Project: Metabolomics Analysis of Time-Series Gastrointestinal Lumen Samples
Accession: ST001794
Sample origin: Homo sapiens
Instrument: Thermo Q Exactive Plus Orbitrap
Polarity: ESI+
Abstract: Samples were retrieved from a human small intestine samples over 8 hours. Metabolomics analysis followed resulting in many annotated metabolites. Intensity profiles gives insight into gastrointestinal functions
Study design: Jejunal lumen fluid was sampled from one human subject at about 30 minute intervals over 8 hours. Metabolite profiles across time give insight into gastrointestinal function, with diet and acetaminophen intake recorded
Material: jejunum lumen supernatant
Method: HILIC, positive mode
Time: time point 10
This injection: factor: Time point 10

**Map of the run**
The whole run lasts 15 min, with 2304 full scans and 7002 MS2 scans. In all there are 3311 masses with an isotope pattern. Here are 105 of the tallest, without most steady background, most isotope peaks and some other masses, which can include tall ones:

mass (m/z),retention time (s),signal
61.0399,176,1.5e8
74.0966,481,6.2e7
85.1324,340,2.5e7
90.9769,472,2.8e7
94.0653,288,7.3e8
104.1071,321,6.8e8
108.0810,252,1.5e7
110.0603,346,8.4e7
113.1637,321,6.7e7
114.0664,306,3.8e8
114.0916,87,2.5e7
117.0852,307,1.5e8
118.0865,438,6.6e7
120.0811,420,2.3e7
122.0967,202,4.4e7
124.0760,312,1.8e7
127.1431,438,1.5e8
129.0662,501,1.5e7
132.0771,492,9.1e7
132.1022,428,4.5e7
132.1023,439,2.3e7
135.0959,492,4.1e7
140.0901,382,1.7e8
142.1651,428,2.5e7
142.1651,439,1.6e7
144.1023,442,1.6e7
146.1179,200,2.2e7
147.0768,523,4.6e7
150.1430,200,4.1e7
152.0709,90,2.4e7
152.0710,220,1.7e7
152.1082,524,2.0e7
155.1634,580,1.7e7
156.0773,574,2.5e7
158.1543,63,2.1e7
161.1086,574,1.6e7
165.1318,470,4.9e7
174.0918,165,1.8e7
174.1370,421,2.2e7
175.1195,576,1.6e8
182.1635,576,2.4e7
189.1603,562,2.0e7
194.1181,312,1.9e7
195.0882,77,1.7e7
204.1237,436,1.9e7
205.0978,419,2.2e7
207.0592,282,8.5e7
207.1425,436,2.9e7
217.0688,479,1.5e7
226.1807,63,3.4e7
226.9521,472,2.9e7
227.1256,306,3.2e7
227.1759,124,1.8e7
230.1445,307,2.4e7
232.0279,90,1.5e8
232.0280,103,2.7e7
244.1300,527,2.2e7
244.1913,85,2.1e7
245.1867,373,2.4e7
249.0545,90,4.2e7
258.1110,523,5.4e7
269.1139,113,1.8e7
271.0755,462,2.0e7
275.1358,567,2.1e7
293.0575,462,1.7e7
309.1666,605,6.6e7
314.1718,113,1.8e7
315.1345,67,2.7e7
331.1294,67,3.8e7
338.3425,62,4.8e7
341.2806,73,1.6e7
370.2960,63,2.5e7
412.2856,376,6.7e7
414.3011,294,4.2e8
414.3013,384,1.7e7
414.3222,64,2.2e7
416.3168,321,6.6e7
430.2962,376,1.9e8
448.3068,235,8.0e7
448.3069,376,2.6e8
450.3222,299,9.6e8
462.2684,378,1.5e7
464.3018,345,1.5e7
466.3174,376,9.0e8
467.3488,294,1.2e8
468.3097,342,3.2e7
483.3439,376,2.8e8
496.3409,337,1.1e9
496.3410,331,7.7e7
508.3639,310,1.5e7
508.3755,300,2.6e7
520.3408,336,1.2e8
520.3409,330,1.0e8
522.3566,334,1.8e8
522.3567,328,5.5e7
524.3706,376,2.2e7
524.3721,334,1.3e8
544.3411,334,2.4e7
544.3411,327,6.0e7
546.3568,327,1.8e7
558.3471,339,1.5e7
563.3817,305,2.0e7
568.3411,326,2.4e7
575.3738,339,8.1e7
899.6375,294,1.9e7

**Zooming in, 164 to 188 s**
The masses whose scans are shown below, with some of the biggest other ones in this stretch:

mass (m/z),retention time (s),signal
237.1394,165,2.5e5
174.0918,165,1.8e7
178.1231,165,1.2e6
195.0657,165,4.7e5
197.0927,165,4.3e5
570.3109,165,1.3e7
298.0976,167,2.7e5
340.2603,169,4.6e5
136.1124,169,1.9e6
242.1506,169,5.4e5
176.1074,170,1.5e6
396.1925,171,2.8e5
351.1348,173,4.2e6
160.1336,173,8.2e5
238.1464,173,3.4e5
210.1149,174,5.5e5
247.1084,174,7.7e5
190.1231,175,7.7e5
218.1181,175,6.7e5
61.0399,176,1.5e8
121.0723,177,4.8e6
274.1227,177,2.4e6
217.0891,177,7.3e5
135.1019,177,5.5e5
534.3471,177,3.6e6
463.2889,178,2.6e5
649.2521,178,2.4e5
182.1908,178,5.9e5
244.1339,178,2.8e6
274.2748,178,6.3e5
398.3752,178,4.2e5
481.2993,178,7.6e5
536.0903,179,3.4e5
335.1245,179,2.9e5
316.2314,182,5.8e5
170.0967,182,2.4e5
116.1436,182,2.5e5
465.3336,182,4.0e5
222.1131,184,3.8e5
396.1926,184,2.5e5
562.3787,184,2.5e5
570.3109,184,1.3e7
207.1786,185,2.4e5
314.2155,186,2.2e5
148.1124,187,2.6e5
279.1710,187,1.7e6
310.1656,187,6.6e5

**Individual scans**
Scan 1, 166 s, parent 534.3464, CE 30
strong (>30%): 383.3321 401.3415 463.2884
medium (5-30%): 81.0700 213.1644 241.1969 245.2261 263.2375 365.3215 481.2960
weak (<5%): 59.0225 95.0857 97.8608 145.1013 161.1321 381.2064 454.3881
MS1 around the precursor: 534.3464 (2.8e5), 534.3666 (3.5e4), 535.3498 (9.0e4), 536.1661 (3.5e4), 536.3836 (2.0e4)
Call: Likely formula C27H48O7S ([M+NH4]+, ion C27H52NO7S+).

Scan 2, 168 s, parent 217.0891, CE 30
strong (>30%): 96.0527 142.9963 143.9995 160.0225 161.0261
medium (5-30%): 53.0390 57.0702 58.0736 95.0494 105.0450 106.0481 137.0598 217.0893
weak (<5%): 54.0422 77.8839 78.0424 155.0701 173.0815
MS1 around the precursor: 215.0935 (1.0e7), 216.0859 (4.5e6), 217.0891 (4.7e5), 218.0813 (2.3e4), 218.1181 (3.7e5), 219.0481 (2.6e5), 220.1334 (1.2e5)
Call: Reads as magnesium adduct ion (MgC4H16N3O4Na+). Estimated probability 0.55.

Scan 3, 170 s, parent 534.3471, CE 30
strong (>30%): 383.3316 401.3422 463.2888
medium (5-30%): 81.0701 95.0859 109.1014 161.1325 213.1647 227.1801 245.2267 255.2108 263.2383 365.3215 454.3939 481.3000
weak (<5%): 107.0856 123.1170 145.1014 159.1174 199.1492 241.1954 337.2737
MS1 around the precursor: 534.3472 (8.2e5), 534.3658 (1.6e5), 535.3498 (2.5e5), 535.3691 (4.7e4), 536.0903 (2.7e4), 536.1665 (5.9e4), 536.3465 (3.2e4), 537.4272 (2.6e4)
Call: Likely formula C27H48O7S ([M+NH4]+, ion C27H52NO7S+). Estimated probability 0.98. Class: Steroids and steroid derivatives.
Ranked candidates for C27H48O7S [M+NH4]+: CC(CCCC(C)C1CCC2C3C(O)CC4CC(O)CCC4(C)C3CC(O)C12C)COS(=O)(=O)O (in silico): 0.13 | none of these: 0.87
Peak formulas, by exact mass: 481.3000 = C27H45O5S+ (2 H2O + NH3 lost) | 463.2888 = C27H43O4S+ | 337.2737 = C21H37O3+ (C6H15NO4S lost) | 263.2383 = C18H31O+ | 255.2108 = C19H27+ | 245.2267 = C18H29+ | 241.1954 = C18H25+ | 227.1801 = C17H23+ | 213.1647 = C16H21+ | 199.1492 = C15H19+ | 161.1325 = C12H17+ | 159.1174 = C12H15+ | 145.1014 = C11H13+ | 123.1170 = C9H15+ | 109.1014 = C8H13+ | 107.0856 = C8H11+ | 95.0859 = C7H11+ | 81.0701 = C6H9+

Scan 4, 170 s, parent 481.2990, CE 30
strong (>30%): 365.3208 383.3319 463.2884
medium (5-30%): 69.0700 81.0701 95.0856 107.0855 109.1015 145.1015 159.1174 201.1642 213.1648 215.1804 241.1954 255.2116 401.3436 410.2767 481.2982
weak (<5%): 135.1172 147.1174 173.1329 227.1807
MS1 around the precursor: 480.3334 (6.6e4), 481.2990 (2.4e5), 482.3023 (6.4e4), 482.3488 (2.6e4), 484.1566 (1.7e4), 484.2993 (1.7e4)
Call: Comes out with scan 1, and the two masses fit one molecule, C27H48O7S, as [M+NH4]+ there and [M+H-2H2O]+ here. The ion is then C27H45O5S+.
Ranked candidates for C27H48O7S [M+H-2H2O]+: CC(CCCC(C)C1CCC2C3C(O)CC4CC(O)CCC4(C)C3CC(O)C12C)COS(=O)(=O)O (in silico): 0.10 | none of these: 0.90
Peak formulas, by exact mass: 481.2982 = C27H45O5S+ precursor | 463.2884 = C27H43O4S+ (H2O lost) | 401.3436 = C27H45O2+ (SO3 lost) | 383.3319 = C27H43O+ (H2O4S lost) | 255.2116 = C19H27+ | 241.1954 = C18H25+ | 215.1804 = C16H23+ | 213.1648 = C16H21+ | 201.1642 = C15H21+ | 159.1174 = C12H15+ | 145.1015 = C11H13+ | 109.1015 = C8H13+ | 107.0855 = C8H11+ | 95.0856 = C7H11+ | 81.0701 = C6H9+ | 69.0700 = C5H9+

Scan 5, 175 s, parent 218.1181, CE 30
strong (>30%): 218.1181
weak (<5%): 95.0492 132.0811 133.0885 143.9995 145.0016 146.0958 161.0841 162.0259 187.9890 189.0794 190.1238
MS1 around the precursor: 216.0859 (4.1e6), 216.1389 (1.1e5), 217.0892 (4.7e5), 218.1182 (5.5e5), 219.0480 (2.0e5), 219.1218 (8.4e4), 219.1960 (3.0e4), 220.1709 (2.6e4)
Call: Likely formula C13H15NO2 ([M+H]+, ion C13H16NO2+). Estimated probability 0.85.
Ranked candidates for C13H15NO2 [M+H]+: Coumarin 2, CCNc1cc2oc(=O)cc(C)c2cc1C: 0.25 | 7-(diethylamino)-1-benzopyran-2-one, CCN(CC)c1ccc2ccc(=O)oc2c1: 0.04 | 7-amino-4-methyl-3-propylchromen-2-one, CCCc1c(C)c2ccc(N)cc2oc1=O: 0.03 | none of these: 0.68
Peak formulas, by exact mass: 218.1181 = C13H16NO2+ precursor | 190.1238 = C12H16NO+ (CO lost) | 189.0794 = C11H11NO2+• | 161.0841 = C10H11NO+• | 146.0958 = C10H12N+ (C3H4O2 lost) | 132.0811 = C9H10N+ (C4H6O2 lost) | 95.0492 = C6H7O+ (C7H9NO lost)

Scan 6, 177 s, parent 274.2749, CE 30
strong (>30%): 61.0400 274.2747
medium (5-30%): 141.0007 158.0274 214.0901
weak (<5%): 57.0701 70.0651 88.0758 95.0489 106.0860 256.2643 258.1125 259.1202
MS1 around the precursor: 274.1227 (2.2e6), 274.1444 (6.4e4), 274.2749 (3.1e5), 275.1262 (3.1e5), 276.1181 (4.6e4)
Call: The ion is C16H36NO2+. Much of the strong signal is not assigned to this ion. The spectrum may be mixed.

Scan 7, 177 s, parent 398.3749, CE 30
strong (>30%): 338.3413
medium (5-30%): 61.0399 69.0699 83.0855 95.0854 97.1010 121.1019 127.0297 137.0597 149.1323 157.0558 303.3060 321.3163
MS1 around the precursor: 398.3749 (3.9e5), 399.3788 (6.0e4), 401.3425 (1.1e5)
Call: Tentative composition C23H48N3O2+.

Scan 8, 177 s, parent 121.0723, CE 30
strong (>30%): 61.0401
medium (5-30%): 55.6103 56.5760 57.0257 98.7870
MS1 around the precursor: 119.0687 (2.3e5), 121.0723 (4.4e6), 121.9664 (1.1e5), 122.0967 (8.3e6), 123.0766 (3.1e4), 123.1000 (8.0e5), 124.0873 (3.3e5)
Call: The ion is C2H9N4O2+. This scan alone may not settle the call. Estimated probability 0.96.

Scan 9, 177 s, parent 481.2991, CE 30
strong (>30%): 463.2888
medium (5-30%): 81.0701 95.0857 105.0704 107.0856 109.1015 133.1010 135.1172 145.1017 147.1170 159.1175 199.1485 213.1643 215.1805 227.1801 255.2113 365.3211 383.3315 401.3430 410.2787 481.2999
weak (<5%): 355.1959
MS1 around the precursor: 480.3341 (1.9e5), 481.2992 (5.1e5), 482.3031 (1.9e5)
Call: Appears at about the same time as scan 1, and the two masses fit one molecule, C27H48O7S, as [M+NH4]+ there and [M+H-2H2O]+ here. That would make the ion C27H45O5S+.
Peak formulas, by exact mass: 481.2999 = C27H45O5S+ precursor | 463.2888 = C27H43O4S+ (H2O lost) | 401.3430 = C27H45O2+ (SO3 lost) | 383.3315 = C27H43O+ (H2O4S lost) | 255.2113 = C19H27+ | 227.1801 = C17H23+ | 215.1805 = C16H23+ | 213.1643 = C16H21+ | 199.1485 = C15H19+ | 159.1175 = C12H15+ | 147.1170 = C11H15+ | 145.1017 = C11H13+ | 135.1172 = C10H15+ | 133.1010 = C10H13+ | 109.1015 = C8H13+ | 107.0856 = C8H11+ | 105.0704 = C8H9+ | 95.0857 = C7H11+ | 81.0701 = C6H9+

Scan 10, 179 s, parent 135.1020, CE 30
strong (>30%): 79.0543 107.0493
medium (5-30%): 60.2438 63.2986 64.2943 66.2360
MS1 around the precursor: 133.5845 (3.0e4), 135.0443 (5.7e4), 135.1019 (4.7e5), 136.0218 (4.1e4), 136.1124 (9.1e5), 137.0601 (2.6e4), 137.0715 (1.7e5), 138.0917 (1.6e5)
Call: Tentative composition C6H15O3+. This scan alone may not settle the call.

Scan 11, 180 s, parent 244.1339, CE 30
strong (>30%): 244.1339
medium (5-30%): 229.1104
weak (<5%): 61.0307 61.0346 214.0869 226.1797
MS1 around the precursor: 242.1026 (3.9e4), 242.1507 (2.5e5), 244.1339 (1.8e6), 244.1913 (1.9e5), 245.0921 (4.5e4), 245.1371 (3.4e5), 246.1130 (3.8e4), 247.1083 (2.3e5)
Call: Likely formula C15H17NO2 ([M+H]+, ion C15H18NO2+). Estimated probability 0.87.
Ranked candidates for C15H17NO2 [M+H]+: 5,8-dimethoxy-1,2,3,4-tetrahydroacridine, COc1ccc(OC)c2nc3c(cc12)CCCC3: 0.07 | 4-methoxy-N-(4-methoxyphenyl)-N-methylaniline, COc1ccc(N(C)c2ccc(OC)cc2)cc1: 0.04 | none of these: 0.89
Peak formulas, by exact mass: 244.1339 = C15H18NO2+ precursor | 229.1104 = C14H15NO2+• | 214.0869 = C13H12NO2+ (C2H6 lost)

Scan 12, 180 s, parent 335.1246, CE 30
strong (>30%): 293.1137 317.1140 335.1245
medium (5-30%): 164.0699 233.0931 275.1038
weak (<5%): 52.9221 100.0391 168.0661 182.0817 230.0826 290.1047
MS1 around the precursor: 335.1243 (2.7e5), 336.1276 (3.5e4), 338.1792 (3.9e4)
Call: The ion is C16H19N2O6+. Estimated probability 0.99.
Peak formulas, by exact mass: 335.1245 = C16H19N2O6+ precursor | 317.1140 = C16H17N2O5+ (H2O lost) | 293.1137 = C14H17N2O5+ (C2H2O lost) | 275.1038 = C14H15N2O4+ (C2H4O2 lost) | 233.0931 = C12H13N2O3+ (C4H6O3 lost)

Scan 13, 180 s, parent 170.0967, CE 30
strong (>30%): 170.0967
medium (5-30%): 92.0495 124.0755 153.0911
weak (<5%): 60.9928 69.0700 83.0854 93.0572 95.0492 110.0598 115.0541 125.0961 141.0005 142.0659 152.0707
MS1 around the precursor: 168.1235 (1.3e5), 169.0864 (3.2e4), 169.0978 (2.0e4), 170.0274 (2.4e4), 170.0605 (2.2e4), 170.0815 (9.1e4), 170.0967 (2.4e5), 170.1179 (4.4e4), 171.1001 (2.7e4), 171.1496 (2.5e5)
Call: The ion is C12H12N+.

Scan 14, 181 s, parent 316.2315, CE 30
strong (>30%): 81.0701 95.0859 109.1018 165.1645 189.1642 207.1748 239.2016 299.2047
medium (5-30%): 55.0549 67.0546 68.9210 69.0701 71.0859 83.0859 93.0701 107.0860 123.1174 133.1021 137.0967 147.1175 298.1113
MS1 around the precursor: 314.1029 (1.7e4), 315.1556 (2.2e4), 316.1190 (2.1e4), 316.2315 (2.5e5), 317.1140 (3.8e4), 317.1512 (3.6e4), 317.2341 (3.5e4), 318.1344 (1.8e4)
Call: Precursor loses NH3 to 299.2047. By mass alone: 165.1645 C12H21+, 123.1174 C9H15+, 109.1018 C8H13+, 107.0860 C8H11+, 95.0859 C7H11+, 93.0701 C7H9+, 83.0859 C6H11+, 81.0701 C6H9+, 71.0859 C5H11+, 69.0701 C5H9+, 67.0546 C5H7+, 55.0549 C4H7+. Tentative formulas, best first: C17H34NO2S+, score 0.45.

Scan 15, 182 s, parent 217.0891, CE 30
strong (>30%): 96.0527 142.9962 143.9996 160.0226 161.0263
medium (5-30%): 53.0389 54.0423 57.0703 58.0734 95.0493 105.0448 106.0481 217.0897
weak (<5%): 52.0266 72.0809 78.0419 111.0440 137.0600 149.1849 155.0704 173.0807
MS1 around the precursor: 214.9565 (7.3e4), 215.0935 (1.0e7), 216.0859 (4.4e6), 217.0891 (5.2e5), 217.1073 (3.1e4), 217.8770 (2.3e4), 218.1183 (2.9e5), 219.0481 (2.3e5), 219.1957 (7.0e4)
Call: Reads as magnesium adduct ion (MgC4H16N3O4Na+). Estimated probability 0.55.

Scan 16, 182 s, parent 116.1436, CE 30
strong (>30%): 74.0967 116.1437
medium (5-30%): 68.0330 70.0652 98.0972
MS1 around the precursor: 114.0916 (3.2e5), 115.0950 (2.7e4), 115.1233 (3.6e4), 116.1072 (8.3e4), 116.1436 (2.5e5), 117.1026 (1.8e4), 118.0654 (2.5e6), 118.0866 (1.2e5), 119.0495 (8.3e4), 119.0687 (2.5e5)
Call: Likely formula C7H17N ([M+H]+, ion C7H18N+). Estimated probability 0.89. Class: Organonitrogen compounds.
Peak formulas, by exact mass: 116.1437 = C7H18N+ precursor | 74.0967 = C4H12N+ (C3H6 lost)

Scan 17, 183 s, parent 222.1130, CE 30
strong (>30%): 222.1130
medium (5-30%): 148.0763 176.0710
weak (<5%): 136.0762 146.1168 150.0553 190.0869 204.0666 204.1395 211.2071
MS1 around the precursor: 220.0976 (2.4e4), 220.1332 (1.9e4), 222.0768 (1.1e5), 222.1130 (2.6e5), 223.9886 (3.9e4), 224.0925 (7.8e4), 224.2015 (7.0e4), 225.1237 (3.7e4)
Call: Tentative composition C12H16NO3+. Estimated probability 0.76.
Peak formulas, by exact mass: 222.1130 = C12H16NO3+ precursor | 190.0869 = C11H12NO2+ (CH4O lost) | 176.0710 = C10H10NO2+ (C2H6O lost) | 150.0553 = C8H8NO2+ (C4H8O lost) | 148.0763 = C9H10NO+ (C3H6O2 lost) | 136.0762 = C8H10NO+ (C4H6O2 lost)

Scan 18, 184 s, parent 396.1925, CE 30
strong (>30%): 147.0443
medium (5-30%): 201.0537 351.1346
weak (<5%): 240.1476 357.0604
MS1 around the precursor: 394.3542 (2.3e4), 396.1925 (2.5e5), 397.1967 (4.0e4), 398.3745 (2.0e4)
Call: Tentative composition C22H26N3O4+. Estimated probability 0.83.
Peak formulas, by exact mass: 351.1346 = C20H19N2O4+ (C2H7N lost) | 147.0443 = C9H7O2+

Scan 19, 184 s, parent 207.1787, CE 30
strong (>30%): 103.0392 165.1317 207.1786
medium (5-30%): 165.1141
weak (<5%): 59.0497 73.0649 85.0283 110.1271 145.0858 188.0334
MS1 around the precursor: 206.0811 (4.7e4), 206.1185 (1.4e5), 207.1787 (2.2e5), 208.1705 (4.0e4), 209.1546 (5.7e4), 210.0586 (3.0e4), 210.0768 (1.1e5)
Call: Precursor loses C3H6 to 165.1317.

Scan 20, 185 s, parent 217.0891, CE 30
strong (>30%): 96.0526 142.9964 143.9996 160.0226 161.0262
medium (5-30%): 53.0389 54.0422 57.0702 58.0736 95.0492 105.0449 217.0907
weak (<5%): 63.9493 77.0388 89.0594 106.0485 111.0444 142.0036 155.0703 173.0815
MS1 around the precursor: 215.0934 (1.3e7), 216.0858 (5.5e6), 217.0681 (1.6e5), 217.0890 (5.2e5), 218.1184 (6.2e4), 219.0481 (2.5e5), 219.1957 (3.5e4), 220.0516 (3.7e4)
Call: Reads as magnesium adduct ion (MgC4H16N3O4Na+). Estimated probability 0.55.

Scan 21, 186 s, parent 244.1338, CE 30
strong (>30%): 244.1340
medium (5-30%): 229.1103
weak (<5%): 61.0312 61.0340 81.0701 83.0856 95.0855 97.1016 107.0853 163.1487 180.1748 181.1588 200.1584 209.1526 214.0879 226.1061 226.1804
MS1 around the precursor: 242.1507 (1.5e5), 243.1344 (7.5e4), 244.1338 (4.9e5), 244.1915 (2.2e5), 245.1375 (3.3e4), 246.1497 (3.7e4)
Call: Likely formula C15H17NO2 ([M+H]+, ion C15H18NO2+). Estimated probability 0.72.
Ranked candidates for C15H17NO2 [M+H]+: 4-methoxy-N-(4-methoxyphenyl)-N-methylaniline, COc1ccc(N(C)c2ccc(OC)cc2)cc1: 0.17 | 5,8-dimethoxy-1,2,3,4-tetrahydroacridine, COc1ccc(OC)c2nc3c(cc12)CCCC3: 0.05 | none of these: 0.78
Peak formulas, by exact mass: 244.1340 = C15H18NO2+ precursor | 229.1103 = C14H15NO2+• | 107.0853 = C8H11+ (C7H7NO2 lost) | 97.1016 = C7H13+ (C8H5NO2 lost) | 95.0855 = C7H11+ (C8H7NO2 lost) | 83.0856 = C6H11+ (C9H7NO2 lost) | 81.0701 = C6H9+ (C9H9NO2 lost)

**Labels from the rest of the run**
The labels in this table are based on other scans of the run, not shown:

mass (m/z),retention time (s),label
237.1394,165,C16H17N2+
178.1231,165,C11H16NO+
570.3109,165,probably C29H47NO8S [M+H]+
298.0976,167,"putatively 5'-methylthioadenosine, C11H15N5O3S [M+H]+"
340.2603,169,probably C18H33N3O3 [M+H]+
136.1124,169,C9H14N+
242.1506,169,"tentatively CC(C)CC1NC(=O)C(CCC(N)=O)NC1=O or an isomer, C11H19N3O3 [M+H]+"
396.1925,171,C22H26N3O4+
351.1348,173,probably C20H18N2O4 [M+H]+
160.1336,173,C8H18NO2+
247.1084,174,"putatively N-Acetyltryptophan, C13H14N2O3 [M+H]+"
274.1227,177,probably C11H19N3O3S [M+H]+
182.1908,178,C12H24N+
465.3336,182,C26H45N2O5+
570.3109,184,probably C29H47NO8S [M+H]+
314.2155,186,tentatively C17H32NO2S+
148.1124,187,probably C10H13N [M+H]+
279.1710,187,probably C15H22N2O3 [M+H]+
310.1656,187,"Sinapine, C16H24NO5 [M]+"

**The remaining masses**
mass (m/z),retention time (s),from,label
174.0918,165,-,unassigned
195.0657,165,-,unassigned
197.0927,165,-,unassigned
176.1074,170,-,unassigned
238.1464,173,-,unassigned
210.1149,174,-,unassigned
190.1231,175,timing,probably an in-source fragment of the molecule that gives 218.1181 (C13H15NO2)
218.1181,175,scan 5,probably C13H15NO2 [M+H]+
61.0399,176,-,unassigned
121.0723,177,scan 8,probably C2H9N4O2+
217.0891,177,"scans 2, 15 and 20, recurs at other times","probably a magnesium adduct ion (perhaps background, or a peak's tail)"
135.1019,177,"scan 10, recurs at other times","tentatively C6H15O3+ (perhaps background, or a peak's tail)"
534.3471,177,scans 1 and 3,probably C27H48O7S [M+NH4]+
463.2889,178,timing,probably an in-source fragment of the molecule that gives 534.3471 (C27H48O7S)
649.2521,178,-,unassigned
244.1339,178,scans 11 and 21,probably C15H17NO2 [M+H]+
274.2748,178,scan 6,probably C16H36NO2+ (the spectrum may be mixed)
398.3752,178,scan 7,tentatively C23H48N3O2+
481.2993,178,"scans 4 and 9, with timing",probably [M+H-2H2O]+ of the molecule that gives 534.3471 (C27H48O7S)
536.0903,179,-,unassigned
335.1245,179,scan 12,C16H19N2O6+
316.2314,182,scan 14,unassigned
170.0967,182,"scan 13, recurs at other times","probably C12H12N+ (perhaps background, or a peak's tail)"
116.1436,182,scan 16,probably C7H17N [M+H]+
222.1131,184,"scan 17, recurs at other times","tentatively C12H16NO3+ (perhaps background, or a peak's tail)"
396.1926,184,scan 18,tentatively C22H26N3O4+
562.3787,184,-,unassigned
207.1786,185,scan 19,unassigned

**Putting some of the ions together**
- At 175 s, 2 masses probably come from one molecule, C13H15NO2: 218.1181 [M+H]+ and 190.1231 fragment.
- At 177 s, 3 masses probably come from one molecule, C27H48O7S: 534.3471 [M+NH4]+, 481.2993 [M+H-2H2O]+ and 463.2889 fragment.